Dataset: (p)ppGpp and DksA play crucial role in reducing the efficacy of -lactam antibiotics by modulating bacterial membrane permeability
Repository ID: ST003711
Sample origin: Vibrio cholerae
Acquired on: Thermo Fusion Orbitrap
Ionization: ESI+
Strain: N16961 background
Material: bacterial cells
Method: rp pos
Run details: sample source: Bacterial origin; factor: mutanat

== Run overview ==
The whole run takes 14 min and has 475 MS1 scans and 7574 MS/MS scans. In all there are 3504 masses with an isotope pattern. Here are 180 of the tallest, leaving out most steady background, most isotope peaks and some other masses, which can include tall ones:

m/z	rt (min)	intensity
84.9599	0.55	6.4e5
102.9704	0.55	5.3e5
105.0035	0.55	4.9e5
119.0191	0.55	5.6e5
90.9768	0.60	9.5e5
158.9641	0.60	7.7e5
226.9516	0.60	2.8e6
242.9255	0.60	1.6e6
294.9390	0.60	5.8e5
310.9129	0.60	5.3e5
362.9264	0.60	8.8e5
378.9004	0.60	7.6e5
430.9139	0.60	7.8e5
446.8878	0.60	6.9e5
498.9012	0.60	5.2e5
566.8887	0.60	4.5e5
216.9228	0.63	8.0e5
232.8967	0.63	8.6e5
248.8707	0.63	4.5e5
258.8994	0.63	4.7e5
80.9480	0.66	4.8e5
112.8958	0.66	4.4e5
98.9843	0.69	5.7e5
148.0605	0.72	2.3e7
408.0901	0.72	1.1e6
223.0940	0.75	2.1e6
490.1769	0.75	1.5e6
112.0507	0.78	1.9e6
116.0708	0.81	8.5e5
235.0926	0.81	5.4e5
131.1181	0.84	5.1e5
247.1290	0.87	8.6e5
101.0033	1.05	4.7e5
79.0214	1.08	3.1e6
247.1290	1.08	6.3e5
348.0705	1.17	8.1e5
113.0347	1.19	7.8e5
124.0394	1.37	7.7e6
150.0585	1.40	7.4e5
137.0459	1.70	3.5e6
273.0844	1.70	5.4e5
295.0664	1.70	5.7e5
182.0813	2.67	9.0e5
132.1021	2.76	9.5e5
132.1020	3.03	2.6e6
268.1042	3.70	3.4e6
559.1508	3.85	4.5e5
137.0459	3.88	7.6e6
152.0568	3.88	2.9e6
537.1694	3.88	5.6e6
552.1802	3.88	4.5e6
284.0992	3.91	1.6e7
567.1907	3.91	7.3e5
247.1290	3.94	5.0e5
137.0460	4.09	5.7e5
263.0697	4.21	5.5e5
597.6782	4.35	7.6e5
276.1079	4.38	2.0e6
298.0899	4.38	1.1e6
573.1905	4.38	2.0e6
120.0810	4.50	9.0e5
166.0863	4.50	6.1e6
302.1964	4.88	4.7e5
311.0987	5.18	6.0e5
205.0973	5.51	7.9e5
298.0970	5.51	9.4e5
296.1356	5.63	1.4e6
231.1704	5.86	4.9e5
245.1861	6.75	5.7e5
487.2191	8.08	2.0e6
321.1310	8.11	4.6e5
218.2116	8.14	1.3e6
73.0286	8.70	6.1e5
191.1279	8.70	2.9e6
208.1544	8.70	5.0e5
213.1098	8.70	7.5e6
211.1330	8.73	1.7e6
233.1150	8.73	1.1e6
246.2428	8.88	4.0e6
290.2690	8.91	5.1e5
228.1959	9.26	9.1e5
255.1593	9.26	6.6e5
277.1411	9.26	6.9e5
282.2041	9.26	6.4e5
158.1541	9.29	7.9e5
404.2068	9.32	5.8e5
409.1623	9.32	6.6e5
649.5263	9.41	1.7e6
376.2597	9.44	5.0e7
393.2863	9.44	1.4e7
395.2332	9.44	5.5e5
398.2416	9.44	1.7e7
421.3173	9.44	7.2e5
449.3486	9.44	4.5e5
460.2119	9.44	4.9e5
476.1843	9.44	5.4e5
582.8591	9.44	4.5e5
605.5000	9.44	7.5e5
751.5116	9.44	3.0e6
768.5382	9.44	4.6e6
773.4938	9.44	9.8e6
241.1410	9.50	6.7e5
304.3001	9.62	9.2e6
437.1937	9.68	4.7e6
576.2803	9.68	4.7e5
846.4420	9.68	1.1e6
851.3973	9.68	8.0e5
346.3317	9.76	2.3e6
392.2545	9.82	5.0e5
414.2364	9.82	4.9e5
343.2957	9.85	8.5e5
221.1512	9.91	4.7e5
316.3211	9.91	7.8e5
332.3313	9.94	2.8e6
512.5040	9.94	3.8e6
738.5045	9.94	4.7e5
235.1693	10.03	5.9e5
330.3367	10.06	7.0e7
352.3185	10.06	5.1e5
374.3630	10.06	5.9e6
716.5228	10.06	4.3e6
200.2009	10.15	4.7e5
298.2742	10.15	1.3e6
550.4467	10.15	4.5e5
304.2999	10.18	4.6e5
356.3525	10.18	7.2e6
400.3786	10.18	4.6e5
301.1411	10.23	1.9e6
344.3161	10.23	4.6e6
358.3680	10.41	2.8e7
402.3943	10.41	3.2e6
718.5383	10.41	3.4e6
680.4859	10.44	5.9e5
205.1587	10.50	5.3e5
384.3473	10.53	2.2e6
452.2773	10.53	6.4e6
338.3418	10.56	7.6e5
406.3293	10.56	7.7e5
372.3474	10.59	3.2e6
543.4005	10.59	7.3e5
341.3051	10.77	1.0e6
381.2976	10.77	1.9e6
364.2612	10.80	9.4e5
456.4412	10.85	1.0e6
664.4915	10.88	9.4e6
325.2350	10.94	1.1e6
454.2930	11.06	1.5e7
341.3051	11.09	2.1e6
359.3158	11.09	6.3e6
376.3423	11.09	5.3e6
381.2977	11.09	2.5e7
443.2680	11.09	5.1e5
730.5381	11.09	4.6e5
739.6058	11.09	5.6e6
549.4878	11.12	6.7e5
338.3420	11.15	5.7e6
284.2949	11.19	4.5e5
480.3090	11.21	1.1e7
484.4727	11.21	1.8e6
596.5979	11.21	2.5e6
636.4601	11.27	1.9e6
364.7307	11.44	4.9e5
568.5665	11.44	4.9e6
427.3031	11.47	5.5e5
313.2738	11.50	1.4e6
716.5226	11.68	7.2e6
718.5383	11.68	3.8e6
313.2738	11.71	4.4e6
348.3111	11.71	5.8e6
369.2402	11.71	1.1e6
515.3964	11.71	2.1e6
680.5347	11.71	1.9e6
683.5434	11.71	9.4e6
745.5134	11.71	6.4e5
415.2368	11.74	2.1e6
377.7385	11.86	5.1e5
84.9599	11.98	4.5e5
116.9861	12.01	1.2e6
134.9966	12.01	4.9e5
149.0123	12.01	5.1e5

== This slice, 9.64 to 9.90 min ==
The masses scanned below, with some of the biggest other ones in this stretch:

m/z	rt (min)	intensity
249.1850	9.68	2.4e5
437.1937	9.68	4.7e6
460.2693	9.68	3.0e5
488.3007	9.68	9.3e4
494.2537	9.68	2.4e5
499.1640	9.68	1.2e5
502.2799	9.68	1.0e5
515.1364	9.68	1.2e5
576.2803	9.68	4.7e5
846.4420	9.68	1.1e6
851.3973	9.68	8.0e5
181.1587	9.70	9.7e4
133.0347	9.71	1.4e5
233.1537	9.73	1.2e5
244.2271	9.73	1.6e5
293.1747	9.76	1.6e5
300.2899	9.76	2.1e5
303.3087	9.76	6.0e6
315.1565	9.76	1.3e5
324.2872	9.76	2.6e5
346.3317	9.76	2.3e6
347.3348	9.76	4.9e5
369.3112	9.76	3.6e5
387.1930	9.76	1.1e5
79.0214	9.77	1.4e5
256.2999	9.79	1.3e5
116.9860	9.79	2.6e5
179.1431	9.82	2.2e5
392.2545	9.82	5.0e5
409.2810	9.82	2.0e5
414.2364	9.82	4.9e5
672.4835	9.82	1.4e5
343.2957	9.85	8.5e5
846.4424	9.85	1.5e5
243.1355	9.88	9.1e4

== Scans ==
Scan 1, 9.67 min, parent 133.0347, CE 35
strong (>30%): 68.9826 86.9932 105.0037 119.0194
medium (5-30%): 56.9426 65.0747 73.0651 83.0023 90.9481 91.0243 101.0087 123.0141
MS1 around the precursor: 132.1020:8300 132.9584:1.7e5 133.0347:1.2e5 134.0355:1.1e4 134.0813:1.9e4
Probably not a sample metabolite as such: magnesium adduct ion, MgC3H9O4+. Estimated probability 0.97. The spectrum may be mixed.

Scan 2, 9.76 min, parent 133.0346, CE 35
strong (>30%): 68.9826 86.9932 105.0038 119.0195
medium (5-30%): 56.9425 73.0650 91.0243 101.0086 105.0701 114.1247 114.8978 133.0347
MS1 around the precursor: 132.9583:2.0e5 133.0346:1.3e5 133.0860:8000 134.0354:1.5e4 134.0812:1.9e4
Probably not a sample metabolite as such: magnesium adduct ion, MgC3H9O4+. Estimated probability 0.97. The spectrum may be mixed.

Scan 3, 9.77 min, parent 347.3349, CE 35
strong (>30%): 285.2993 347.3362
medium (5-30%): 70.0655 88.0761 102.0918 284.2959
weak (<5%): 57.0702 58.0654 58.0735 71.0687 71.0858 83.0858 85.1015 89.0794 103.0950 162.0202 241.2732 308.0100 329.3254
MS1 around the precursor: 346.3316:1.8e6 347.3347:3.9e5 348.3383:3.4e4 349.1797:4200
The ion is C20H44NO3+. What was isolated is the M+1 isotope of that ion. Estimated probability 0.96.

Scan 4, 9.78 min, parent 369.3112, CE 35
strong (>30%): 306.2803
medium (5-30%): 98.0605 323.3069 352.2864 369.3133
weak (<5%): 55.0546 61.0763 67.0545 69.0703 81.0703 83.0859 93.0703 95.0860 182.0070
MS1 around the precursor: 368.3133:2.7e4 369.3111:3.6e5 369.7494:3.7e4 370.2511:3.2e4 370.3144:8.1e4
C21H41N2O3+; most likely C21H40N2O3 as [M+H]+. No structure assigned. Estimated probability 0.95.
Annotated peaks: 98.0605 = C5H8NO+; 306.2803 = C20H36NO+ (loss of CH5NO2); 323.3069 = C20H39N2O+ (loss of CH2O2); 352.2864 = C21H38NO3+ (loss of NH3); 369.3133 = C21H41N2O3+ (precursor)

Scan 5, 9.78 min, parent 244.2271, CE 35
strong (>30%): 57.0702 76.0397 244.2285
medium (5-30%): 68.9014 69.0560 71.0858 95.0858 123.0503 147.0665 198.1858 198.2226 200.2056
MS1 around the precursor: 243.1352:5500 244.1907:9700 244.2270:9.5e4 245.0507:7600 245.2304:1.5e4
The ion is C14H30NO2+. Estimated probability 1.00. Class: Carboxylic acids and derivatives.
Annotated peaks: 57.0702 = C4H9+ (loss of C10H21NO2); 71.0858 = C5H11+ (loss of C9H19NO2); 76.0397 = C2H6NO2+ (loss of C12H24); 95.0858 = C7H11+; 198.1858 = C12H24NO+ (loss of C2H6O); 198.2226 = C13H28N+ (loss of CH2O2); 244.2285 = C14H30NO2+ (precursor)

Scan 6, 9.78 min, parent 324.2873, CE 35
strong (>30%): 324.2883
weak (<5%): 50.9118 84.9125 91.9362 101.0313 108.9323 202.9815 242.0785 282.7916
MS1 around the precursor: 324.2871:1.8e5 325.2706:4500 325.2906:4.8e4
Ion formula probably C18H39NNaO2+. This ion alone may not settle the call.

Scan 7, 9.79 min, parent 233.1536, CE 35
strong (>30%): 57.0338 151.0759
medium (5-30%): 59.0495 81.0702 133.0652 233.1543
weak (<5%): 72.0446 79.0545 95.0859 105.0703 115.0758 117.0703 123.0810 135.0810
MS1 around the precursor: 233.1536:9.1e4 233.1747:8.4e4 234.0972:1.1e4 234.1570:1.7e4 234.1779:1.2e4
The ion is C15H21O2+. Estimated probability 1.00.
Annotated peaks: 57.0338 = C3H5O+ (loss of C12H16O); 59.0495 = C3H7O+ (loss of C12H14O); 81.0702 = C6H9+ (loss of C9H12O2); 133.0652 = C9H9O+ (loss of C6H12O); 151.0759 = C9H11O2+ (loss of C6H10); 233.1543 = C15H21O2+ (precursor)

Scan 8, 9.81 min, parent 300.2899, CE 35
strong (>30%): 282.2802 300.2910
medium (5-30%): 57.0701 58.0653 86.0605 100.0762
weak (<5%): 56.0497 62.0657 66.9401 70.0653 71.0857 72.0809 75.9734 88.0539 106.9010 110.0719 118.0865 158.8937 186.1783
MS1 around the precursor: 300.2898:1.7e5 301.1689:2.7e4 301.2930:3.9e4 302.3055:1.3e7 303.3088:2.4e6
Tentatively the lipid SPB 18:1;O2 (C18H37NO2, [M+H]+). Estimated probability 0.57.
Annotated peaks: 57.0701 = C4H9+; 58.0653 = C3H8N+; 86.0605 = C4H8NO+; 100.0762 = C5H10NO+; 282.2802 = C18H36NO+ (loss of H2O); 300.2910 = C18H38NO2+ (precursor)

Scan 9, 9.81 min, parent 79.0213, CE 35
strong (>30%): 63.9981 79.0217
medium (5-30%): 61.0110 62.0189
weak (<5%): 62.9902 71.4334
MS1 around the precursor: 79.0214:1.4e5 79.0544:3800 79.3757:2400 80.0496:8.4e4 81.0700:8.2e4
[M+H]+ of C2H6OS: Dimethyl sulfoxide, C[S+](C)[O-]. Estimated probability 0.90.
Annotated peaks: 61.0110 = C2H5S+ (loss of H2O); 62.9902 = CH3OS+ (loss of CH4); 79.0217 = C2H7OS+ (precursor)
Chance of each structure for C2H6OS [M+H]+: Dimethyl sulfoxide, C[S+](C)[O-], p=90%; something else, p=10%

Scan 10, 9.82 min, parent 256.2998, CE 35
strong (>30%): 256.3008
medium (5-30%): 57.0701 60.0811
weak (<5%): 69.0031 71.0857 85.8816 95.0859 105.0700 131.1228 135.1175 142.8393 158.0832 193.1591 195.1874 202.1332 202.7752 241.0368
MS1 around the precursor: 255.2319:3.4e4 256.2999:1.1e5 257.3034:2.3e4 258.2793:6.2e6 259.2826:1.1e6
The ion is C17H38N+. Estimated probability 0.99. Class: Organonitrogen compounds.
Annotated peaks: 57.0701 = C4H9+ (loss of C13H29N); 60.0811 = C3H10N+ (loss of C14H28); 71.0857 = C5H11+ (loss of C12H27N); 256.3008 = C17H38N+ (precursor)

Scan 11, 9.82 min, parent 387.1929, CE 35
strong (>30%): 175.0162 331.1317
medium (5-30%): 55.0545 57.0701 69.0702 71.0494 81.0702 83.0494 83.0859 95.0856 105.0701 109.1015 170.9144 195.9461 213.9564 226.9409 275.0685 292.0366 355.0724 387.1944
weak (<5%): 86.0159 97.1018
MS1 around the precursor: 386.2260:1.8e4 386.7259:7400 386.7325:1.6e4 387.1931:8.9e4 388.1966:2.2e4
Ion formula probably C21H27N2O5+.

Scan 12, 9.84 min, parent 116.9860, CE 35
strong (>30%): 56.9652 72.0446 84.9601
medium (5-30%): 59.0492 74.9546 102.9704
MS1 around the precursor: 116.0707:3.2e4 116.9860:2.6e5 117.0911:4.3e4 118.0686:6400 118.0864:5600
Reads as inorganic or metal-containing ion. Estimated probability 0.80.

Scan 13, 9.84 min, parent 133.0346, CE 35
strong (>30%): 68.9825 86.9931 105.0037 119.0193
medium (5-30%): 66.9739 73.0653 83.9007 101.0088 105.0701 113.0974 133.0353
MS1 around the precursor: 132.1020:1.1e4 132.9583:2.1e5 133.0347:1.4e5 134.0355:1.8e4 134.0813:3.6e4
Probably not a sample metabolite as such: magnesium adduct ion, MgC3H9O4+. Estimated probability 0.97. The spectrum may be mixed.

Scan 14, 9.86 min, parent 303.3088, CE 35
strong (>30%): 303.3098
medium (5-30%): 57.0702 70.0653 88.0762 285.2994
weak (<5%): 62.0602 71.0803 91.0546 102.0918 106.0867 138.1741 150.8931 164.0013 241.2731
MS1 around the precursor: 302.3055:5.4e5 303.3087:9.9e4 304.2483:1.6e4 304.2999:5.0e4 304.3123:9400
The ion is C18H40NO2+. What was isolated is the M+1 isotope of that ion. Estimated probability 0.98.

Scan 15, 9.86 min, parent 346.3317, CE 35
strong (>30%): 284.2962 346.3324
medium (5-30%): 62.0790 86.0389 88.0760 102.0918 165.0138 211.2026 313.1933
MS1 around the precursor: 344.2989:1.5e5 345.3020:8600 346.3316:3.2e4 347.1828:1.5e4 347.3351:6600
Ion formula probably C20H44NO3+. Estimated probability 0.79.
Annotated peaks: 88.0760 = C4H10NO+; 102.0918 = C5H12NO+; 284.2962 = C18H38NO+ (loss of C2H6O2); 346.3324 = C20H44NO3+ (precursor)
Chance of each structure: 2-[2-(2-hydroxyethoxy)ethyl-tetradecylamino]ethanol, CCCCCCCCCCCCCCN(CCO)CCOCCO as [M+H]+, p=11%; butyl-(2-hydroxydodecyl)-bis(2-hydroxyethyl)azanium, CCCCCCCCCCC(O)C[N+](CCO)(CCO)CCCC as [M]+, p=3%; bis(2-hydroxyethyl)-(2-hydroxypentadecyl)-methylazanium, CCCCCCCCCCCCCC(O)C[N+](C)(CCO)CCO as [M]+, p=3%; something else, p=83%

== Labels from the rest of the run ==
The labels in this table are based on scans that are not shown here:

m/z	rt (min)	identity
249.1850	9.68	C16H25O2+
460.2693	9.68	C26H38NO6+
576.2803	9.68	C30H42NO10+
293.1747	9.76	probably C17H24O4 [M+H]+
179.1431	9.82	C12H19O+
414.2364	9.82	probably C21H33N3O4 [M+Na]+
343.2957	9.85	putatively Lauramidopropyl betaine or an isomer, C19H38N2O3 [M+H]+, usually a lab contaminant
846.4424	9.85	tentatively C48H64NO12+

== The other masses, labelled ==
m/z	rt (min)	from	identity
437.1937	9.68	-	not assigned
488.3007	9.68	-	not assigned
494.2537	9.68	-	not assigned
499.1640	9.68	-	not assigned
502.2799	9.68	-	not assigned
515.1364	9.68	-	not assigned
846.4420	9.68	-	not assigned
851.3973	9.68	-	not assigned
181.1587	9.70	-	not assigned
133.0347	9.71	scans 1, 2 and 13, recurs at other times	probably a magnesium adduct ion (perhaps background, or a peak's tail)
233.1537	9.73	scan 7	C15H21O2+
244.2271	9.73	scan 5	C14H30NO2+
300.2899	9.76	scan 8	tentatively SPB 18:1;O2, C18H37NO2 [M+H]+
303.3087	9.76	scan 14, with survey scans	probably an isotope peak of 302.3055
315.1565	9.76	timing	probably [M+Na]+ of the molecule that gives 293.1747 (C17H24O4)
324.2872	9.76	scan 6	tentatively C18H39NNaO2+
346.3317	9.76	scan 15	tentatively C20H44NO3+
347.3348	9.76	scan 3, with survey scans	probably an isotope peak of 346.3317
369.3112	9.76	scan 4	probably C21H40N2O3 [M+H]+
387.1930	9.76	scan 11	tentatively C21H27N2O5+
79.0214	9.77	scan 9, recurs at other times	Dimethyl sulfoxide, C2H6OS [M+H]+, usually a lab contaminant (perhaps background, or a peak's tail)
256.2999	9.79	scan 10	C17H38N+
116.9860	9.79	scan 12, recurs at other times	probably an inorganic or metal-containing ion (perhaps background, or a peak's tail)
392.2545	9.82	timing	probably [M+H]+ of the molecule that gives 414.2364 (C21H33N3O4)
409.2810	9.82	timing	probably [M+NH4]+ of the molecule that gives 414.2364 (C21H33N3O4)
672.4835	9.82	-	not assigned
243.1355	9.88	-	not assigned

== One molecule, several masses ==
- At 9.76 min, 2 masses probably come from one molecule, C17H24O4: 293.1747 [M+H]+ and 315.1565 [M+Na]+.
- At 9.82 min, 3 masses probably come from one molecule, C21H33N3O4: 414.2364 [M+Na]+, 392.2545 [M+H]+ and 409.2810 [M+NH4]+.